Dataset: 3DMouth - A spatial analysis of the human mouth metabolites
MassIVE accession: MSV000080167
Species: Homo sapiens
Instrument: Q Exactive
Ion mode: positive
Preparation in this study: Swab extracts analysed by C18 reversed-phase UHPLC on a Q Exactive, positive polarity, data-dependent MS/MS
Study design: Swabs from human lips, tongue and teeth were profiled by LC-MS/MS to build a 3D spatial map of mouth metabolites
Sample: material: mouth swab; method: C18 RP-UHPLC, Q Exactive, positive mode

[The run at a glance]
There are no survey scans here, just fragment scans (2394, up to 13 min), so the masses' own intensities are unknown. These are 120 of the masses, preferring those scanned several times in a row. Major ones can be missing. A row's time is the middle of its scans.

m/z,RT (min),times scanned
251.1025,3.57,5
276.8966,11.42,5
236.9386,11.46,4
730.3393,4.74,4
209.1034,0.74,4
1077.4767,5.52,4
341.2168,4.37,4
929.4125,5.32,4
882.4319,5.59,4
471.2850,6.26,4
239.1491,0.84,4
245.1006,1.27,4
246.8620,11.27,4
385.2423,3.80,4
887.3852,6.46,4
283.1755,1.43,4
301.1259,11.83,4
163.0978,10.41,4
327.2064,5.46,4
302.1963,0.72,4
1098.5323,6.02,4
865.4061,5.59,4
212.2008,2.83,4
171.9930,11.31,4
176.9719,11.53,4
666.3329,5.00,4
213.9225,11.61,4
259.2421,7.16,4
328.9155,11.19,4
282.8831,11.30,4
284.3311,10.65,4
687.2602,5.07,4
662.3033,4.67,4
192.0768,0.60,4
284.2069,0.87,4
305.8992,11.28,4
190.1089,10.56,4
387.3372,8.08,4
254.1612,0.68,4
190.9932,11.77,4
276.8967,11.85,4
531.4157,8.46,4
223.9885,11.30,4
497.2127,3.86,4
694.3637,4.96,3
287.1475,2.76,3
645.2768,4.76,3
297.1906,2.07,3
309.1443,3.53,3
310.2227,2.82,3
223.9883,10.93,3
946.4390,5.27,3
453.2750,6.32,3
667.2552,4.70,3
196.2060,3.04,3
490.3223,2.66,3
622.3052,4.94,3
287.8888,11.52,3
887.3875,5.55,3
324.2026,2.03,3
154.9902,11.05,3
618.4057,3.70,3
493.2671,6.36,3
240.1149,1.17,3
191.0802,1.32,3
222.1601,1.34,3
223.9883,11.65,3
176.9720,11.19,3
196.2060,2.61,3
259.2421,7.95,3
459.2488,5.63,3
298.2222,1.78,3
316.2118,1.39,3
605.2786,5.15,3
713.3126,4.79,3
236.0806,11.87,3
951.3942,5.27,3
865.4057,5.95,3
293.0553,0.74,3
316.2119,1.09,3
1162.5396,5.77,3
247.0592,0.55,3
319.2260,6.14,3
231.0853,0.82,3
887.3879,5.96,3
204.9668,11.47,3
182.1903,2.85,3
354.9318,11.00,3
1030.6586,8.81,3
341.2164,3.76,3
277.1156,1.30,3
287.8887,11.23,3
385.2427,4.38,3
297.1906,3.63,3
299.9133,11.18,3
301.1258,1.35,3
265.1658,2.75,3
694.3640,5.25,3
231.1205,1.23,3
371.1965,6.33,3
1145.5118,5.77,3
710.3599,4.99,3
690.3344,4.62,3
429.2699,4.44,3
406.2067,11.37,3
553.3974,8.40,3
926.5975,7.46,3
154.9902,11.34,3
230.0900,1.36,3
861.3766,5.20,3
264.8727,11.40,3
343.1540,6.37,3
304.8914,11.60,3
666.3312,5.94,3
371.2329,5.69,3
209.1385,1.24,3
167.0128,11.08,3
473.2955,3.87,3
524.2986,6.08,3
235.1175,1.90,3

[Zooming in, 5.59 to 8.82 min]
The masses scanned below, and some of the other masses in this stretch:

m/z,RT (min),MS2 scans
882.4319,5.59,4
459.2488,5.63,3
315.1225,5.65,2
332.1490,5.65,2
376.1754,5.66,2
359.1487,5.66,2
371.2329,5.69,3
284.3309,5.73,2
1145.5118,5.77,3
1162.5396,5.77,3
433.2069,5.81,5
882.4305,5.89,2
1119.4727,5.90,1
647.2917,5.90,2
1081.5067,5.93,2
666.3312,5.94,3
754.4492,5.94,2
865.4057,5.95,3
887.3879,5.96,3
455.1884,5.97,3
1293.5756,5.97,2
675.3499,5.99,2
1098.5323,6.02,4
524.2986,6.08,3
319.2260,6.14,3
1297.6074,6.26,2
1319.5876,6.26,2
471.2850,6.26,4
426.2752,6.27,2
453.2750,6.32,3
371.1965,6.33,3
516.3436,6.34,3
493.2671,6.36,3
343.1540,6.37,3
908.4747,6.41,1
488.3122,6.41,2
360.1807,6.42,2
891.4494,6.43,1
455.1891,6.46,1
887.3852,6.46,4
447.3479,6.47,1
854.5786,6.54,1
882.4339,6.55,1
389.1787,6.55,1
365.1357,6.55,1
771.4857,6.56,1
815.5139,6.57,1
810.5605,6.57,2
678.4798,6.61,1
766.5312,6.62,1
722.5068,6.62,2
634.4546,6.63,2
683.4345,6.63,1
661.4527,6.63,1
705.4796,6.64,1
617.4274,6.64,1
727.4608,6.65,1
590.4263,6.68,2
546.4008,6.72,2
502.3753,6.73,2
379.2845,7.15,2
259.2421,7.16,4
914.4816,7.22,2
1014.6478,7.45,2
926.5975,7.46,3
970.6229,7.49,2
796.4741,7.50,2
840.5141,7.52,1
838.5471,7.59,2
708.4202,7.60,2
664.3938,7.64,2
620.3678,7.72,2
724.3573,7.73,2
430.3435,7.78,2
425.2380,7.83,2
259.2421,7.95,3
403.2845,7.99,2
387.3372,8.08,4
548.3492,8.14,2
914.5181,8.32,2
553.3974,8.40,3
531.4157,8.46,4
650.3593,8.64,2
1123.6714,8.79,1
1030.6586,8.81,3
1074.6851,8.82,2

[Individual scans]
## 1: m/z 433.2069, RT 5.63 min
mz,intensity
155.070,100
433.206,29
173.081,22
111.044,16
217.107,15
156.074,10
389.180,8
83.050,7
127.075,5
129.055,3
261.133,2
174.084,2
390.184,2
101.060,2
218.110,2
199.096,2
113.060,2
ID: [M+H]+ of C20H32O10; best candidate, uncertain: 1,4,7,14,17,20-hexaoxacyclohexacosane-8,13,21,26-tetrone, O=C1CCCCC(=O)OCCOCCOC(=O)CCCCC(=O)OCCOCCO1. Estimated probability 0.67. Class: Carboxylic acids and derivatives.
Chance of each structure for C20H32O10 [M+H]+:
  1,4,7,14,17,20-hexaoxacyclohexacosane-8,13,21,26-tetrone, O=C1CCCCC(=O)OCCOCCOC(=O)CCCCC(=O)OCCOCCO1, p=67%
  other, p=33%
Peak formulas, by exact mass:
  m/z 433.206 C20H33O10+ precursor
  m/z 389.180 C18H29O9+
  m/z 217.107 C10H17O5+
  m/z 173.081 C8H13O4+
  m/z 127.075 C7H11O2+
  m/z 111.044 C6H7O2+
  m/z 83.050 C5H7O+

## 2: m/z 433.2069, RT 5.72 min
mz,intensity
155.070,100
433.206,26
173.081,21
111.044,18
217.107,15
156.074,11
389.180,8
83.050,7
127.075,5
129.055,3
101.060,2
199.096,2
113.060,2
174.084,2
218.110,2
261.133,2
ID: [M+H]+ of C20H32O10; best candidate, uncertain: 1,4,7,14,17,20-hexaoxacyclohexacosane-8,13,21,26-tetrone, O=C1CCCCC(=O)OCCOCCOC(=O)CCCCC(=O)OCCOCCO1. Estimated probability 0.67. Class: Carboxylic acids and derivatives.
Chance of each structure for C20H32O10 [M+H]+:
  1,4,7,14,17,20-hexaoxacyclohexacosane-8,13,21,26-tetrone, O=C1CCCCC(=O)OCCOCCOC(=O)CCCCC(=O)OCCOCCO1, p=67%
  other, p=33%
Peak formulas, by exact mass:
  m/z 433.206 C20H33O10+ precursor
  m/z 389.180 C18H29O9+
  m/z 217.107 C10H17O5+
  m/z 173.081 C8H13O4+
  m/z 127.075 C7H11O2+
  m/z 111.044 C6H7O2+
  m/z 83.050 C5H7O+

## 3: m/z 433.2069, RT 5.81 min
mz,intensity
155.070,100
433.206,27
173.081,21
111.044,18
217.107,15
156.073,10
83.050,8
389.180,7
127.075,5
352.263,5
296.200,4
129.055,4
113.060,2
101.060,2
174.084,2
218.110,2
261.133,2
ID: [M+H]+ of C20H32O10; best candidate, uncertain: 1,4,7,14,17,20-hexaoxacyclohexacosane-8,13,21,26-tetrone, O=C1CCCCC(=O)OCCOCCOC(=O)CCCCC(=O)OCCOCCO1. Estimated probability 0.67. Class: Carboxylic acids and derivatives.
Chance of each structure for C20H32O10 [M+H]+:
  1,4,7,14,17,20-hexaoxacyclohexacosane-8,13,21,26-tetrone, O=C1CCCCC(=O)OCCOCCOC(=O)CCCCC(=O)OCCOCCO1, p=67%
  other, p=33%
Peak formulas, by exact mass:
  m/z 433.206 C20H33O10+ precursor
  m/z 389.180 C18H29O9+
  m/z 217.107 C10H17O5+
  m/z 173.081 C8H13O4+
  m/z 127.075 C7H11O2+
  m/z 111.044 C6H7O2+
  m/z 83.050 C5H7O+

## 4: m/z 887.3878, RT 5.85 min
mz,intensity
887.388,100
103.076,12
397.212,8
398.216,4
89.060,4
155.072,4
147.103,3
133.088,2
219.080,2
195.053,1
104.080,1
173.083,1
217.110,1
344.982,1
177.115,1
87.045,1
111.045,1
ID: C40H64NaO20+; most likely C40H64O20 as [M+Na]+. No structure assigned. Another ion of the same compound would help confirm this. Estimated probability 0.85.
Peak formulas, by exact mass:
  m/z 887.388 C40H64NaO20+ precursor
  m/z 219.080 C16H11O+
  m/z 111.045 C6H7O2+
  m/z 103.076 C5H11O2+
  m/z 89.060 C4H9O2+
  m/z 87.045 C4H7O2+

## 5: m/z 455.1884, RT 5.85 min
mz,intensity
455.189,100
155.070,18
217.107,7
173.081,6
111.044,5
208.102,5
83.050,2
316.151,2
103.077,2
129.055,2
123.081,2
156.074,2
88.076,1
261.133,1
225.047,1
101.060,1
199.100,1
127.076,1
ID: [2M+Na]+ of C10H16O5; best candidate, uncertain: Lactone G (AA-DEG), O=C1CCCCC(=O)OCCOCCO1. Another ion of the same compound would help confirm this. Estimated probability 0.56.
Peak formulas, by exact mass:
  m/z 455.189 C20H32NaO10+ precursor
  m/z 217.107 C10H17O5+
  m/z 173.081 C8H13O4+
  m/z 129.055 C6H9O3+
  m/z 127.076 C7H11O2+
  m/z 123.081 C8H11O+
  m/z 111.044 C6H7O2+
  m/z 101.060 C5H9O2+
  m/z 83.050 C5H7O+

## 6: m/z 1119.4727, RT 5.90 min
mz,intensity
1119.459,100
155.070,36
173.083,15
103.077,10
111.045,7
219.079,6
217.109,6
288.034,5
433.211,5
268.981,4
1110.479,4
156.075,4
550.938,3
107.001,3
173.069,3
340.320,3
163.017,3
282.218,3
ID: By mass alone: 111.045 C6H7O2+, 103.077 C5H11O2+.

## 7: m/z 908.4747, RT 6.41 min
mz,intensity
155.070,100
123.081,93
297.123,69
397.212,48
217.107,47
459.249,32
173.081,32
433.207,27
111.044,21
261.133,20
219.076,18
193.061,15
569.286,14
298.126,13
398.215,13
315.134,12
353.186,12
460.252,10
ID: No confident match or formula.

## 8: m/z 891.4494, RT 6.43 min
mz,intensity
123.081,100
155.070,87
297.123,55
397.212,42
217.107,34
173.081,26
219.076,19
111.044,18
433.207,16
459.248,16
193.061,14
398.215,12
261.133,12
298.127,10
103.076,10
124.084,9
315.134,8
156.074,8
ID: Not annotated.

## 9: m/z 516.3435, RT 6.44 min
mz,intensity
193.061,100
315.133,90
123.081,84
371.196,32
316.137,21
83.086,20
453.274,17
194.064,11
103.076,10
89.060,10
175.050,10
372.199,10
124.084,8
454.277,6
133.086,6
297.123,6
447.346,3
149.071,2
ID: By mass alone: 89.060 C4H9O2+, 83.086 C6H11+. Candidate ion formulas, none certain: C29H46N3O5+ 0.14.

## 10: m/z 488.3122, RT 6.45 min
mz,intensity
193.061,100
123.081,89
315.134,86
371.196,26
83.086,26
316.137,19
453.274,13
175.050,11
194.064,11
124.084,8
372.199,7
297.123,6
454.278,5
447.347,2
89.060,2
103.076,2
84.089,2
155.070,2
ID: C27H42N3O5+; most likely C27H38N2O5 as [M+NH4]+. No structure assigned. Estimated probability 0.89.
Peak formulas, by exact mass:
  m/z 453.274 C27H37N2O4+
  m/z 371.196 C21H27N2O4+
  m/z 315.134 C17H19N2O4+
  m/z 193.061 C9H9N2O3+
  m/z 175.050 C9H7N2O2+
  m/z 123.081 C8H11O+
  m/z 83.086 C6H11+

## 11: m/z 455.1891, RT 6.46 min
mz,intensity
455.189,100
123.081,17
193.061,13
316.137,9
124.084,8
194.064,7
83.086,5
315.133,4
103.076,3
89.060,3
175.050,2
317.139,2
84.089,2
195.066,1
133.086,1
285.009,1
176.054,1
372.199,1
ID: The ion is C20H32NaO10+. Another ion of the same compound would help confirm this.

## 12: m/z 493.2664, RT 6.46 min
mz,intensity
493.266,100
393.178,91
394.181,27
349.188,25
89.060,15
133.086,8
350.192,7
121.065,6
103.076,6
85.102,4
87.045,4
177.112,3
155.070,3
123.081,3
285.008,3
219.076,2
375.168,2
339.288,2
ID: Appears at about the same time as scan 10, and together they fit one molecule, C27H38N2O5, as [M+NH4]+ there and [M+Na]+ here. That would make the ion C27H38N2NaO5+.
Peak formulas, by exact mass:
  m/z 493.266 C27H38N2NaO5+ precursor
  m/z 393.178 C21H26N2NaO4+
  m/z 349.188 C20H26N2NaO2+
  m/z 121.065 C8H9O+
  m/z 103.076 C5H11O2+
  m/z 87.045 C4H7O2+
  m/z 85.102 C6H13+

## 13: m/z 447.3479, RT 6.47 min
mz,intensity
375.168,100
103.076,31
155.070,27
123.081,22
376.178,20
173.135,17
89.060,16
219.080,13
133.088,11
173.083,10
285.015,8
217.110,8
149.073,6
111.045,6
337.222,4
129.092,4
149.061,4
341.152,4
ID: Tentative composition C28H47O4+. A better scan would help confirm this. Much of the strong signal is not assigned to this ion.

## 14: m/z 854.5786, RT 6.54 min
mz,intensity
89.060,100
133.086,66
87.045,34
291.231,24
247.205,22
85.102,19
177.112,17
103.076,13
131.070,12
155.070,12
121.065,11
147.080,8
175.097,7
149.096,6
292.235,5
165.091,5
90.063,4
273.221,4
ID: [M+NH4]+ of C43H80O15; a weak lead is CCCCCCCCCc1ccc(OCCOCCOCCOCCOCCOCCOCCOCCOCCOCCOCCOCCOCCOCCO)cc1 or something close to it. Estimated probability 0.51.
Peak formulas, by exact mass:
  m/z 291.231 C19H31O2+
  m/z 273.221 C19H29O+
  m/z 247.205 C17H27O+
  m/z 177.112 C8H17O4+
  m/z 175.097 C8H15O4+
  m/z 165.091 C10H13O2+
  m/z 149.096 C10H13O+
  m/z 147.080 C10H11O+
  m/z 131.070 C6H11O3+
  m/z 121.065 C8H9O+
  m/z 103.076 C5H11O2+
  m/z 89.060 C4H9O2+
  m/z 87.045 C4H7O2+
  m/z 85.102 C6H13+

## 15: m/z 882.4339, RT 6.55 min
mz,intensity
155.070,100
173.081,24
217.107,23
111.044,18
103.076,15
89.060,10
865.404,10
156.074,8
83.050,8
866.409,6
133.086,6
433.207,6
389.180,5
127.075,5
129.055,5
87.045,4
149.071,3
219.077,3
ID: C40H68NO20+; most likely C40H64O20 as [M+NH4]+. No structure assigned. Estimated probability 0.90.
Peak formulas, by exact mass:
  m/z 866.409 C39H64NO20+
  m/z 865.404 C40H65O20+
  m/z 433.207 C20H33O10+
  m/z 389.180 C18H29O9+
  m/z 217.107 C10H17O5+
  m/z 173.081 C8H13O4+
  m/z 129.055 C6H9O3+
  m/z 127.075 C7H11O2+
  m/z 111.044 C6H7O2+
  m/z 103.076 C5H11O2+
  m/z 89.060 C4H9O2+
  m/z 83.050 C5H7O+

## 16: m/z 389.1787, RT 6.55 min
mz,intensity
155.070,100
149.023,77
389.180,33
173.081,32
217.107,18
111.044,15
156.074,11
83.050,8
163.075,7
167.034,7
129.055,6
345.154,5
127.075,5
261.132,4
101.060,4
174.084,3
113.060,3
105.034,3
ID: Tentative composition C18H29O9+. May be an in-source fragment. Estimated probability 0.85.
Peak formulas, by exact mass:
  m/z 389.180 C18H29O9+ precursor
  m/z 345.154 C16H25O8+
  m/z 217.107 C10H17O5+
  m/z 173.081 C8H13O4+
  m/z 167.034 C8H7O4+
  m/z 163.075 C10H11O2+
  m/z 149.023 C8H5O3+
  m/z 129.055 C6H9O3+
  m/z 127.075 C7H11O2+
  m/z 111.044 C6H7O2+
  m/z 83.050 C5H7O+

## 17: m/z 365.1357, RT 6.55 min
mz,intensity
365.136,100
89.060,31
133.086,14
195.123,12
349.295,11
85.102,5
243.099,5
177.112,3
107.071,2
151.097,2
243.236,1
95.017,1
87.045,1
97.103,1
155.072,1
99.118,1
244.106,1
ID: [M+Na]+ of C20H22O5; a weak lead is Di(propylene glycol) dibenzoate, CC(COCC(C)OC(=O)c1ccccc1)OC(=O)c1ccccc1 or something close to it. Estimated probability 0.58.
Chance of each structure for C20H22O5 [M+Na]+:
  Di(propylene glycol) dibenzoate, CC(COCC(C)OC(=O)c1ccccc1)OC(=O)c1ccccc1, p=13%
  3-(3-benzoyloxypropoxy)propyl benzoate, O=C(OCCCOCCCOC(=O)c1ccccc1)c1ccccc1, p=5%
  other, p=82%
Peak formulas, by exact mass:
  m/z 365.136 C20H22NaO5+ precursor
  m/z 243.099 C13H16NaO3+
  m/z 151.097 C6H15O4+
  m/z 107.071 C4H11O3+
  m/z 85.102 C6H13+

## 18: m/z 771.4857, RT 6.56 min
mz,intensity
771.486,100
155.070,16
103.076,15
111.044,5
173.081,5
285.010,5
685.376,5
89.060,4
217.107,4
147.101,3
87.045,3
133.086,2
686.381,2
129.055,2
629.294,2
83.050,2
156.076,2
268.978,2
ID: Tentative composition C39H72NaO13+. Another ion of the same compound would help confirm this. Estimated probability 0.62.
Peak formulas, by exact mass:
  m/z 771.486 C39H72NaO13+ precursor
  m/z 685.376 C33H58NaO13+
  m/z 285.010 C7H9O12+
  m/z 217.107 C10H17O5+
  m/z 173.081 C8H13O4+
  m/z 147.101 C7H15O3+
  m/z 129.055 C6H9O3+
  m/z 111.044 C6H7O2+
  m/z 103.076 C5H11O2+
  m/z 89.060 C4H9O2+
  m/z 87.045 C4H7O2+
  m/z 83.050 C5H7O+

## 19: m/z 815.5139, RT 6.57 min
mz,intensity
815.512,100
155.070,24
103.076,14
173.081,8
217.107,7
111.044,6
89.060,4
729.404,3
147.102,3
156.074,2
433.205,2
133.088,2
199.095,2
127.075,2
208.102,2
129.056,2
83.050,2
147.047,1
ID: C41H76NaO14+; most likely C41H76O14 as [M+Na]+. No structure assigned. Another ion of the same compound would help confirm this. Estimated probability 0.72.
Peak formulas, by exact mass:
  m/z 815.512 C41H76NaO14+ precursor
  m/z 729.404 C35H62NaO14+
  m/z 217.107 C10H17O5+
  m/z 199.095 C8H16NaO4+
  m/z 173.081 C8H13O4+
  m/z 147.102 C7H15O3+
  m/z 127.075 C7H11O2+
  m/z 111.044 C6H7O2+
  m/z 103.076 C5H11O2+
  m/z 89.060 C4H9O2+
  m/z 83.050 C5H7O+

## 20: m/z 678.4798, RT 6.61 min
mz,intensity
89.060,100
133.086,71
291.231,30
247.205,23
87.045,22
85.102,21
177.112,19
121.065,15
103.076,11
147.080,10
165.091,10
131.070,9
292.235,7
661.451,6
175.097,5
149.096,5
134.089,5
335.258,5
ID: [M+NH4]+ of C35H64O11; a weak lead is CCCCCCCCCc1ccc(OCCOCCOCCOCCOCCOCCOCCOCCOCCOCCO)cc1 or something close to it. Estimated probability 0.52. Class: Phenol ethers.
Chance of each structure for C35H64O11 [M+NH4]+:
  CCCCCCCCCc1ccc(OCCOCCOCCOCCOCCOCCOCCOCCOCCOCCO)cc1, p=18%
  CCCCCCC(C)(C)c1ccc(OCCOCCOCCOCCOCCOCCOCCOCCOCCOCCO)cc1, p=14%
  CC(C)CC(C)CC(C)c1ccc(OCCOCCOCCOCCOCCOCCOCCOCCOCCOCCO)cc1, p=6%
  other, p=62%
Peak formulas, by exact mass:
  m/z 661.451 C35H65O11+
  m/z 335.258 C21H35O3+
  m/z 291.231 C19H31O2+
  m/z 247.205 C17H27O+
  m/z 177.112 C8H17O4+
  m/z 175.097 C8H15O4+
  m/z 165.091 C10H13O2+
  m/z 149.096 C10H13O+
  m/z 147.080 C10H11O+
  m/z 131.070 C6H11O3+
  m/z 121.065 C8H9O+
  m/z 103.076 C5H11O2+
  m/z 89.060 C4H9O2+
  m/z 87.045 C4H7O2+
  m/z 85.102 C6H13+

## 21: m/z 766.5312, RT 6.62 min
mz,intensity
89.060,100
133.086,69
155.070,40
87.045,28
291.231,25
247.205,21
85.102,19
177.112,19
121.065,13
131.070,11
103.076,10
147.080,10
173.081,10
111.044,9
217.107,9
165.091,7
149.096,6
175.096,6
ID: [M+NH4]+ of C39H72O13; a weak lead is CCCCCCCCCc1ccc(OCCOCCOCCOCCOCCOCCOCCOCCOCCOCCOCCOCCO)cc1 or something close to it. Estimated probability 0.52.
Chance of each structure for C39H72O13 [M+NH4]+:
  CCCCCCCCCc1ccc(OCCOCCOCCOCCOCCOCCOCCOCCOCCOCCOCCOCCO)cc1, p=33%
  CCCCCCC(C)(C)c1ccc(OCCOCCOCCOCCOCCOCCOCCOCCOCCOCCOCCOCCO)cc1, p=4%
  other, p=63%
Peak formulas, by exact mass:
  m/z 291.231 C19H31O2+
  m/z 247.205 C17H27O+
  m/z 217.107 C10H17O5+
  m/z 177.112 C8H17O4+
  m/z 175.096 C8H15O4+
  m/z 173.081 C8H13O4+
  m/z 165.091 C10H13O2+
  m/z 149.096 C10H13O+
  m/z 147.080 C10H11O+
  m/z 131.070 C6H11O3+
  m/z 121.065 C8H9O+
  m/z 111.044 C6H7O2+
  m/z 103.076 C5H11O2+
  m/z 89.060 C4H9O2+
  m/z 87.045 C4H7O2+
  m/z 85.102 C6H13+

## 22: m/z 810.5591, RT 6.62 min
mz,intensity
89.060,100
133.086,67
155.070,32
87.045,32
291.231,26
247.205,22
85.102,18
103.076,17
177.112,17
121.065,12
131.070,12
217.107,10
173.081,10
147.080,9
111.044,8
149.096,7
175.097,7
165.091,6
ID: Appears at about the same time as scan 19, and together they fit one molecule, C41H76O14, as [M+Na]+ there and [M+NH4]+ here. [M+NH4]+ of C41H76O14; a weak lead is CCCCCCCCCc1ccc(OCCOCCOCCOCCOCCOCCOCCOCCOCCOCCOCCOCCOCCO)cc1 or something close to it. Estimated probability 0.51.
Chance of each structure for C41H76O14 [M+NH4]+:
  CCCCCCCCCc1ccc(OCCOCCOCCOCCOCCOCCOCCOCCOCCOCCOCCOCCOCCO)cc1, p=10%
  CCCCCCC(C)(C)c1ccc(OCCOCCOCCOCCOCCOCCOCCOCCOCCOCCOCCOCCOCCO)cc1, p=3%
  other, p=87%
Peak formulas, by exact mass:
  m/z 291.231 C19H31O2+
  m/z 247.205 C17H27O+
  m/z 217.107 C10H17O5+
  m/z 177.112 C8H17O4+
  m/z 175.097 C8H15O4+
  m/z 173.081 C8H13O4+
  m/z 165.091 C10H13O2+
  m/z 149.096 C10H13O+
  m/z 147.080 C10H11O+
  m/z 131.070 C6H11O3+
  m/z 121.065 C8H9O+
  m/z 111.044 C6H7O2+
  m/z 103.076 C5H11O2+
  m/z 89.060 C4H9O2+
  m/z 87.045 C4H7O2+
  m/z 85.102 C6H13+

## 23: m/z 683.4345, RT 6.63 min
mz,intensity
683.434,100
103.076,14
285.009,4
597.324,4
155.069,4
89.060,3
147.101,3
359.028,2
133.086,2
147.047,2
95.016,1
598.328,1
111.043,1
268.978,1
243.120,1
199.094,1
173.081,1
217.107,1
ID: Elutes with scan 20, and together they fit one molecule, C35H64O11, as [M+NH4]+ there and [M+Na]+ here. The ion is then C35H64NaO11+.
Peak formulas, by exact mass:
  m/z 683.434 C35H64NaO11+ precursor
  m/z 597.324 C29H50NaO11+
  m/z 243.120 C10H20NaO5+
  m/z 217.107 C10H17O5+
  m/z 199.094 C8H16NaO4+
  m/z 173.081 C8H13O4+
  m/z 147.101 C7H15O3+
  m/z 111.043 C4H8NaO2+
  m/z 103.076 C5H11O2+
  m/z 89.060 C4H9O2+

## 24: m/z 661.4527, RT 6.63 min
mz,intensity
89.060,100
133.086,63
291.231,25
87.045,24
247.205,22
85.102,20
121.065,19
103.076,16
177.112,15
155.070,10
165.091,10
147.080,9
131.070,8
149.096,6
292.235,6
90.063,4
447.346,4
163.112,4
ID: Comes out with scan 20, and together they fit one molecule, C35H64O11, as [M+NH4]+ there and [M+H]+ here. [M+H]+ of C35H64O11; a weak lead is CCCCCCCCCc1ccc(OCCOCCOCCOCCOCCOCCOCCOCCOCCOCCO)cc1 or something close to it. Estimated probability 0.52. Class: Phenol ethers.
Chance of each structure for C35H64O11 [M+H]+:
  CCCCCCCCCc1ccc(OCCOCCOCCOCCOCCOCCOCCOCCOCCOCCO)cc1, p=28%
  CC(C)C(C)CC(C)(C)c1ccc(OCCOCCOCCOCCOCCOCCOCCOCCOCCOCCO)cc1, p=7%
  CCCCCCC(C)(C)c1ccc(OCCOCCOCCOCCOCCOCCOCCOCCOCCOCCO)cc1, p=3%
  CCC(C)CCC(CC)c1ccc(OCCOCCOCCOCCOCCOCCOCCOCCOCCOCCO)cc1, p=3%
  CC(C)CCCCCCc1ccc(OCCOCCOCCOCCOCCOCCOCCOCCOCCOCCO)cc1, p=3%
  other, p=56%
Peak formulas, by exact mass:
  m/z 291.231 C19H31O2+
  m/z 247.205 C17H27O+
  m/z 177.112 C8H17O4+
  m/z 165.091 C10H13O2+
  m/z 163.112 C11H15O+
  m/z 149.096 C10H13O+
  m/z 147.080 C10H11O+
  m/z 131.070 C6H11O3+
  m/z 121.065 C8H9O+
  m/z 103.076 C5H11O2+
  m/z 89.060 C4H9O2+
  m/z 87.045 C4H7O2+
  m/z 85.102 C6H13+

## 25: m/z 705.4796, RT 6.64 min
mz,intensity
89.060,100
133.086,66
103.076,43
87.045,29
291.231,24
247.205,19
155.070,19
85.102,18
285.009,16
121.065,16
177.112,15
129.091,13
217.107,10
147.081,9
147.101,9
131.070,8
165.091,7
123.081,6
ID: [M+H]+ of C37H68O12; a weak lead is CCCCCCCCCc1ccc(OCCOCCOCCOCCOCCOCCOCCOCCOCCOCCOCCO)cc1 or something close to it. Estimated probability 0.52. Class: Phenol ethers.
Chance of each structure for C37H68O12 [M+H]+:
  CCCCCCCCCc1ccc(OCCOCCOCCOCCOCCOCCOCCOCCOCCOCCOCCO)cc1, p=38%
  CCCCCCC(C)(C)c1ccc(OCCOCCOCCOCCOCCOCCOCCOCCOCCOCCOCCO)cc1, p=4%
  CCC(C)CCC(CC)c1ccc(OCCOCCOCCOCCOCCOCCOCCOCCOCCOCCOCCO)cc1, p=3%
  other, p=55%
Peak formulas, by exact mass:
  m/z 291.231 C19H31O2+
  m/z 285.009 C7H9O12+
  m/z 247.205 C17H27O+
  m/z 217.107 C10H17O5+
  m/z 177.112 C8H17O4+
  m/z 165.091 C10H13O2+
  m/z 147.101 C7H15O3+
  m/z 147.081 C10H11O+
  m/z 131.070 C6H11O3+
  m/z 129.091 C7H13O2+
  m/z 123.081 C8H11O+
  m/z 121.065 C8H9O+
  m/z 103.076 C5H11O2+
  m/z 89.060 C4H9O2+
  m/z 87.045 C4H7O2+
  m/z 85.102 C6H13+

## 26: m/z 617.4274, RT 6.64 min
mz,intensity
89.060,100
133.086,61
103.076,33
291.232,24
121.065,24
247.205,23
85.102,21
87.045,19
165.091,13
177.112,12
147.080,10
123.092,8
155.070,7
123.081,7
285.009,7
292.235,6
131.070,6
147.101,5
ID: [M+H]+ of C33H60O10; a weak lead is Nonoxynol-9, CCCCCCCCCc1ccc(OCCOCCOCCOCCOCCOCCOCCOCCOCCO)cc1 or something close to it. Estimated probability 0.65.
Peak formulas, by exact mass:
  m/z 291.232 C19H31O2+
  m/z 247.205 C17H27O+
  m/z 177.112 C8H17O4+
  m/z 165.091 C10H13O2+
  m/z 147.101 C7H15O3+
  m/z 147.080 C10H11O+
  m/z 131.070 C6H11O3+
  m/z 123.081 C8H11O+
  m/z 121.065 C8H9O+
  m/z 103.076 C5H11O2+
  m/z 89.060 C4H9O2+
  m/z 87.045 C4H7O2+
  m/z 85.102 C6H13+

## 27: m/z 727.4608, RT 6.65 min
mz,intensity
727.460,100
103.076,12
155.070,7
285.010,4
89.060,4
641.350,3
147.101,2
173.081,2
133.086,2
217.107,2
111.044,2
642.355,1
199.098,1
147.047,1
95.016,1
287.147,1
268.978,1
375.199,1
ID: Comes out with scan 25, and together they fit one molecule, C37H68O12, as [M+H]+ there and [M+Na]+ here. That would make the ion C37H68NaO12+.
Peak formulas, by exact mass:
  m/z 727.460 C37H68NaO12+ precursor
  m/z 641.350 C31H54NaO12+
  m/z 287.147 C12H24NaO6+
  m/z 285.010 C7H9O12+
  m/z 199.098 C10H15O4+
  m/z 173.081 C8H13O4+
  m/z 147.101 C7H15O3+
  m/z 111.044 C6H7O2+
  m/z 103.076 C5H11O2+
  m/z 89.060 C4H9O2+

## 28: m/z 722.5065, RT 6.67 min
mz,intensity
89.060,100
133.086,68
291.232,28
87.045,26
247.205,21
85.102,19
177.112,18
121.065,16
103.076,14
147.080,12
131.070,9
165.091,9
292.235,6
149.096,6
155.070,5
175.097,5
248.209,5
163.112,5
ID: Appears at about the same time as scan 25, and together they fit one molecule, C37H68O12, as [M+H]+ there and [M+NH4]+ here. [M+NH4]+ of C37H68O12; a weak lead is CCCCCCCCCc1ccc(OCCOCCOCCOCCOCCOCCOCCOCCOCCOCCOCCO)cc1 or something close to it. Estimated probability 0.52. Class: Phenol ethers.
Chance of each structure for C37H68O12 [M+NH4]+:
  CCCCCCCCCc1ccc(OCCOCCOCCOCCOCCOCCOCCOCCOCCOCCOCCO)cc1, p=34%
  CCCCCCC(C)(C)c1ccc(OCCOCCOCCOCCOCCOCCOCCOCCOCCOCCOCCO)cc1, p=9%
  CCC(C)CCC(CC)c1ccc(OCCOCCOCCOCCOCCOCCOCCOCCOCCOCCOCCO)cc1, p=4%
  other, p=53%
Peak formulas, by exact mass:
  m/z 291.232 C19H31O2+
  m/z 247.205 C17H27O+
  m/z 177.112 C8H17O4+
  m/z 175.097 C8H15O4+
  m/z 165.091 C10H13O2+
  m/z 163.112 C11H15O+
  m/z 149.096 C10H13O+
  m/z 147.080 C10H11O+
  m/z 131.070 C6H11O3+
  m/z 121.065 C8H9O+
  m/z 103.076 C5H11O2+
  m/z 89.060 C4H9O2+
  m/z 87.045 C4H7O2+
  m/z 85.102 C6H13+

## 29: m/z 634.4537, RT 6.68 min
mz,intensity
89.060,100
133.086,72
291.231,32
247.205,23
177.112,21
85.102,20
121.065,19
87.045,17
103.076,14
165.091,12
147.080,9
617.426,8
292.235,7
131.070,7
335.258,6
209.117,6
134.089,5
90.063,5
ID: Elutes with scan 26, and together they fit one molecule, C33H60O10, as [M+H]+ there and [M+NH4]+ here. Nonoxynol-9, C33H60O10, [M+NH4]+, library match (level 2). SMILES CCCCCCCCCc1ccc(OCCOCCOCCOCCOCCOCCOCCOCCOCCO)cc1. (Phenol ethers).
Peak formulas, by exact mass:
  m/z 617.426 C33H61O10+
  m/z 335.258 C21H35O3+
  m/z 291.231 C19H31O2+
  m/z 247.205 C17H27O+
  m/z 209.117 C12H17O3+
  m/z 177.112 C8H17O4+
  m/z 165.091 C10H13O2+
  m/z 147.080 C10H11O+
  m/z 131.070 C6H11O3+
  m/z 121.065 C8H9O+
  m/z 89.060 C4H9O2+
  m/z 87.045 C4H7O2+
  m/z 85.102 C6H13+

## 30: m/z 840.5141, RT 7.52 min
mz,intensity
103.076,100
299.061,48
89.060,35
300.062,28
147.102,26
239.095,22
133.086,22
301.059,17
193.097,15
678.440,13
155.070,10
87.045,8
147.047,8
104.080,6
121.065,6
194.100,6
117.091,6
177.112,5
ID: By mass alone: 89.060 C4H9O2+, 87.045 C4H7O2+.

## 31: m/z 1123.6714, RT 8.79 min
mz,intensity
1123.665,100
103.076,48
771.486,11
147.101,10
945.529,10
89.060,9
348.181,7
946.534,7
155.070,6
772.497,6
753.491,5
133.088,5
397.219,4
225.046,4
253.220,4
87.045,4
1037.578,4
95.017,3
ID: By mass alone: 89.060 C4H9O2+, 87.045 C4H7O2+.

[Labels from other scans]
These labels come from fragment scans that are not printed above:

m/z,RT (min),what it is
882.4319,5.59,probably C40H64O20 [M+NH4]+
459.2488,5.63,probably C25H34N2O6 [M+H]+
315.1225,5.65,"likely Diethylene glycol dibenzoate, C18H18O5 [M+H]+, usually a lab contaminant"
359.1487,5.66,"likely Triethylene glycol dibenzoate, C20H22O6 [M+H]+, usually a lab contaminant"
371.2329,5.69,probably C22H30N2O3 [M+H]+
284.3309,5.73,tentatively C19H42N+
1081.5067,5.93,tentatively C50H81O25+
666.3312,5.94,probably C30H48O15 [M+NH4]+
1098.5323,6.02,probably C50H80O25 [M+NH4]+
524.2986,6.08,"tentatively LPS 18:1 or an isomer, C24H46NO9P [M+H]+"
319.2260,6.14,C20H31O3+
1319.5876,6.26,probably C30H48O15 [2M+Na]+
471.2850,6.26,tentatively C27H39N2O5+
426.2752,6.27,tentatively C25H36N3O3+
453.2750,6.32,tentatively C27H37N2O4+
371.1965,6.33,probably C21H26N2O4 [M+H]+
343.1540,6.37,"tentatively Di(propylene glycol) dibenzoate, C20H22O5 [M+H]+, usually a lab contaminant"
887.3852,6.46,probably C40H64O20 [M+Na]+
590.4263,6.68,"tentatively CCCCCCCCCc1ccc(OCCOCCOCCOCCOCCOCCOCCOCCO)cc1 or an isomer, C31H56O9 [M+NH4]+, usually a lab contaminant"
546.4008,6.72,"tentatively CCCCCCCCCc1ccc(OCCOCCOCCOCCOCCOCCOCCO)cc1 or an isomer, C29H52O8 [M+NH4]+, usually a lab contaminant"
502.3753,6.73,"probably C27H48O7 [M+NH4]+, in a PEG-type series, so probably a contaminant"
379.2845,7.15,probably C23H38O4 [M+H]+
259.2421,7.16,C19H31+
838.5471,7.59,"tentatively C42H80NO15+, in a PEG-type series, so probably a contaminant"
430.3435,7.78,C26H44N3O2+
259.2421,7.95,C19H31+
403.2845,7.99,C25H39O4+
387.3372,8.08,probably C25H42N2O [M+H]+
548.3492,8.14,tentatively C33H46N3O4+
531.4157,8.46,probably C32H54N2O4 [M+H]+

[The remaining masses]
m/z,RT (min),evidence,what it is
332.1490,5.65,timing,"probably [M+NH4]+ of the molecule that gives 315.1225 (likely Diethylene glycol dibenzoate), usually a lab contaminant"
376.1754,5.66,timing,"probably [M+NH4]+ of the molecule that gives 359.1487 (likely Triethylene glycol dibenzoate), usually a lab contaminant"
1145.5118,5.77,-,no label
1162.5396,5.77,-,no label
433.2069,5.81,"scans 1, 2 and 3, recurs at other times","tentatively 1,4,7,14,17,20-hexaoxacyclohexacosane-8,13,21,26-tetrone, C20H32O10 [M+H]+, usually a lab contaminant (perhaps background, or a peak's tail)"
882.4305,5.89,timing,probably [M+NH4]+ of the molecule that gives 887.3879 (C40H64O20)
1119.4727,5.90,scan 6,no label
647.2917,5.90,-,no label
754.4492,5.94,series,"likely a PEG-type polymer or detergent, one of a series with steps of C2H4O"
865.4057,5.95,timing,probably [M+H]+ of the molecule that gives 887.3879 (C40H64O20)
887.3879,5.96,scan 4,probably C40H64O20 [M+Na]+
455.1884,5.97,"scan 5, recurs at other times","tentatively Lactone G (AA-DEG), C10H16O5 [2M+Na]+, usually a lab contaminant (perhaps background, or a peak's tail)"
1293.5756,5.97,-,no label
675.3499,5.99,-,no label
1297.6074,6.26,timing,probably [2M+H]+ of the molecule that gives 1319.5876 (C30H48O15)
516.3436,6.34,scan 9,no label
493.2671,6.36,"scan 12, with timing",probably [M+Na]+ of the molecule that gives 488.3122 (C27H38N2O5)
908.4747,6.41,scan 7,no label
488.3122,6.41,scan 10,probably C27H38N2O5 [M+NH4]+
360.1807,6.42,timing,"probably [M+NH4]+ of the molecule that gives 343.1540 (tentatively Di(propylene glycol) dibenzoate), usually a lab contaminant"
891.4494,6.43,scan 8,no label
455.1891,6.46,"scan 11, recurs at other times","probably C20H32NaO10+ (perhaps background, or a peak's tail)"
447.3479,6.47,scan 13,tentatively C28H47O4+ (the spectrum may be mixed)
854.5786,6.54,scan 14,"tentatively CCCCCCCCCc1ccc(OCCOCCOCCOCCOCCOCCOCCOCCOCCOCCOCCOCCOCCOCCO)cc1 or an isomer, C43H80O15 [M+NH4]+, usually a lab contaminant"
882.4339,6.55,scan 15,probably C40H64O20 [M+NH4]+
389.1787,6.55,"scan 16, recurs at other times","tentatively C18H29O9+ (perhaps background, or a peak's tail)"
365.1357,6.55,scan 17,"tentatively Di(propylene glycol) dibenzoate or an isomer, C20H22O5 [M+Na]+, usually a lab contaminant"
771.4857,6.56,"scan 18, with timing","probably [M+Na]+ of the molecule that gives 766.5312 (C39H72O13), usually a lab contaminant"
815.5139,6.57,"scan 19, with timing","probably [M+Na]+ of the molecule that gives 810.5605 (C41H76O14), usually a lab contaminant"
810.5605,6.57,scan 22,"tentatively CCCCCCCCCc1ccc(OCCOCCOCCOCCOCCOCCOCCOCCOCCOCCOCCOCCOCCO)cc1 or an isomer, C41H76O14 [M+NH4]+, usually a lab contaminant"
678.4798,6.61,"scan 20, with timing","probably [M+NH4]+ of the molecule that gives 661.4527 (C35H64O11), usually a lab contaminant"
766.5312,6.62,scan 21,"tentatively CCCCCCCCCc1ccc(OCCOCCOCCOCCOCCOCCOCCOCCOCCOCCOCCOCCO)cc1 or an isomer, C39H72O13 [M+NH4]+, usually a lab contaminant"
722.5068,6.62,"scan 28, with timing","probably [M+NH4]+ of the molecule that gives 705.4796 (C37H68O12), usually a lab contaminant"
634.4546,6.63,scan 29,"putatively Nonoxynol-9, C33H60O10 [M+NH4]+, usually a lab contaminant"
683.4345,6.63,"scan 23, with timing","probably [M+Na]+ of the molecule that gives 661.4527 (C35H64O11), usually a lab contaminant"
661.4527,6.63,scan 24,"tentatively CCCCCCCCCc1ccc(OCCOCCOCCOCCOCCOCCOCCOCCOCCOCCO)cc1 or an isomer, C35H64O11 [M+H]+, usually a lab contaminant"
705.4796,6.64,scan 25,"tentatively CCCCCCCCCc1ccc(OCCOCCOCCOCCOCCOCCOCCOCCOCCOCCOCCO)cc1 or an isomer, C37H68O12 [M+H]+, usually a lab contaminant"
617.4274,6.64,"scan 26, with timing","probably [M+H]+ of the molecule that gives 634.4546 (putatively Nonoxynol-9), usually a lab contaminant"
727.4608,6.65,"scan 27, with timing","probably [M+Na]+ of the molecule that gives 705.4796 (C37H68O12), usually a lab contaminant"
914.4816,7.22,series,"likely a PEG-type polymer or detergent, one of a series with steps of C2H4O"
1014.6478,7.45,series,"likely a PEG-type polymer or detergent, one of a series with steps of C2H4O"
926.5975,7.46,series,"likely a PEG-type polymer or detergent, one of a series with steps of C2H4O"
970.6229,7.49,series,"likely a PEG-type polymer or detergent, one of a series with steps of C2H4O"
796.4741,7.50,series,"likely a PEG-type polymer or detergent, one of a series with steps of C2H4O"
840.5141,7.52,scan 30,no label
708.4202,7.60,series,"likely a PEG-type polymer or detergent, one of a series with steps of C2H4O"
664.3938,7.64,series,"likely a PEG-type polymer or detergent, one of a series with steps of C2H4O"
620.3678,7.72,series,"likely a PEG-type polymer or detergent, one of a series with steps of C2H4O"
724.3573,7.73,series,"likely a PEG-type polymer or detergent, one of a series with steps of C2H4O"
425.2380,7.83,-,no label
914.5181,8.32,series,"likely a PEG-type polymer or detergent, one of a series with steps of C2H4O"
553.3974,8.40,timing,probably [M+Na]+ of the molecule that gives 531.4157 (C32H54N2O4)
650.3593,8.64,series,"likely a PEG-type polymer or detergent, one of a series with steps of C2H4O"
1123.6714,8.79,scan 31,no label
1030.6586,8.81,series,"likely a PEG-type polymer or detergent, one of a series with steps of C2H4O"
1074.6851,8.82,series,"likely a PEG-type polymer or detergent, one of a series with steps of C2H4O"

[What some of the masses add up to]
- At 5.65 min, 2 masses probably come from one molecule, likely Diethylene glycol dibenzoate (C18H18O5), usually a lab contaminant: 315.1225 [M+H]+ and 332.1490 [M+NH4]+.
- At 5.66 min, 2 masses probably come from one molecule, likely Triethylene glycol dibenzoate (C20H22O6), usually a lab contaminant: 359.1487 [M+H]+ and 376.1754 [M+NH4]+.
- At 5.96 min, 3 masses probably come from one molecule, C40H64O20: 887.3879 [M+Na]+, 865.4057 [M+H]+ and 882.4305 [M+NH4]+.
- At 6.26 min, 2 masses probably come from one molecule, C30H48O15: 1319.5876 [2M+Na]+ and 1297.6074 [2M+H]+.
- At 6.37 min, 2 masses probably come from one molecule, tentatively Di(propylene glycol) dibenzoate (C20H22O5), usually a lab contaminant: 343.1540 [M+H]+ and 360.1807 [M+NH4]+.
- At 6.41 min, 2 masses probably come from one molecule, C27H38N2O5: 488.3122 [M+NH4]+ and 493.2671 [M+Na]+.
- At 6.57 min, 2 masses probably come from one molecule, tentatively CCCCCCCCCc1ccc(OCCOCCOCCOCCOCCOCCOCCOCCOCCOCCOCCOCCOCCO)cc1 or an isomer (C41H76O14), usually a lab contaminant: 810.5605 [M+NH4]+ and 815.5139 [M+Na]+.
- At 6.62 min, 2 masses probably come from one molecule, tentatively CCCCCCCCCc1ccc(OCCOCCOCCOCCOCCOCCOCCOCCOCCOCCOCCOCCO)cc1 or an isomer (C39H72O13), usually a lab contaminant: 766.5312 [M+NH4]+ and 771.4857 [M+Na]+.
- At 6.63 min, 2 masses probably come from one molecule, putatively Nonoxynol-9 (C33H60O10), usually a lab contaminant: 634.4546 [M+NH4]+ and 617.4274 [M+H]+.
- At 6.63 min, 3 masses probably come from one molecule, tentatively CCCCCCCCCc1ccc(OCCOCCOCCOCCOCCOCCOCCOCCOCCOCCO)cc1 or an isomer (C35H64O11), usually a lab contaminant: 661.4527 [M+H]+, 683.4345 [M+Na]+ and 678.4798 [M+NH4]+.
- At 6.64 min, 3 masses probably come from one molecule, tentatively CCCCCCCCCc1ccc(OCCOCCOCCOCCOCCOCCOCCOCCOCCOCCOCCO)cc1 or an isomer (C37H68O12), usually a lab contaminant: 705.4796 [M+H]+, 727.4608 [M+Na]+ and 722.5068 [M+NH4]+.
- At 8.46 min, 2 masses probably come from one molecule, C32H54N2O4: 531.4157 [M+H]+ and 553.3974 [M+Na]+.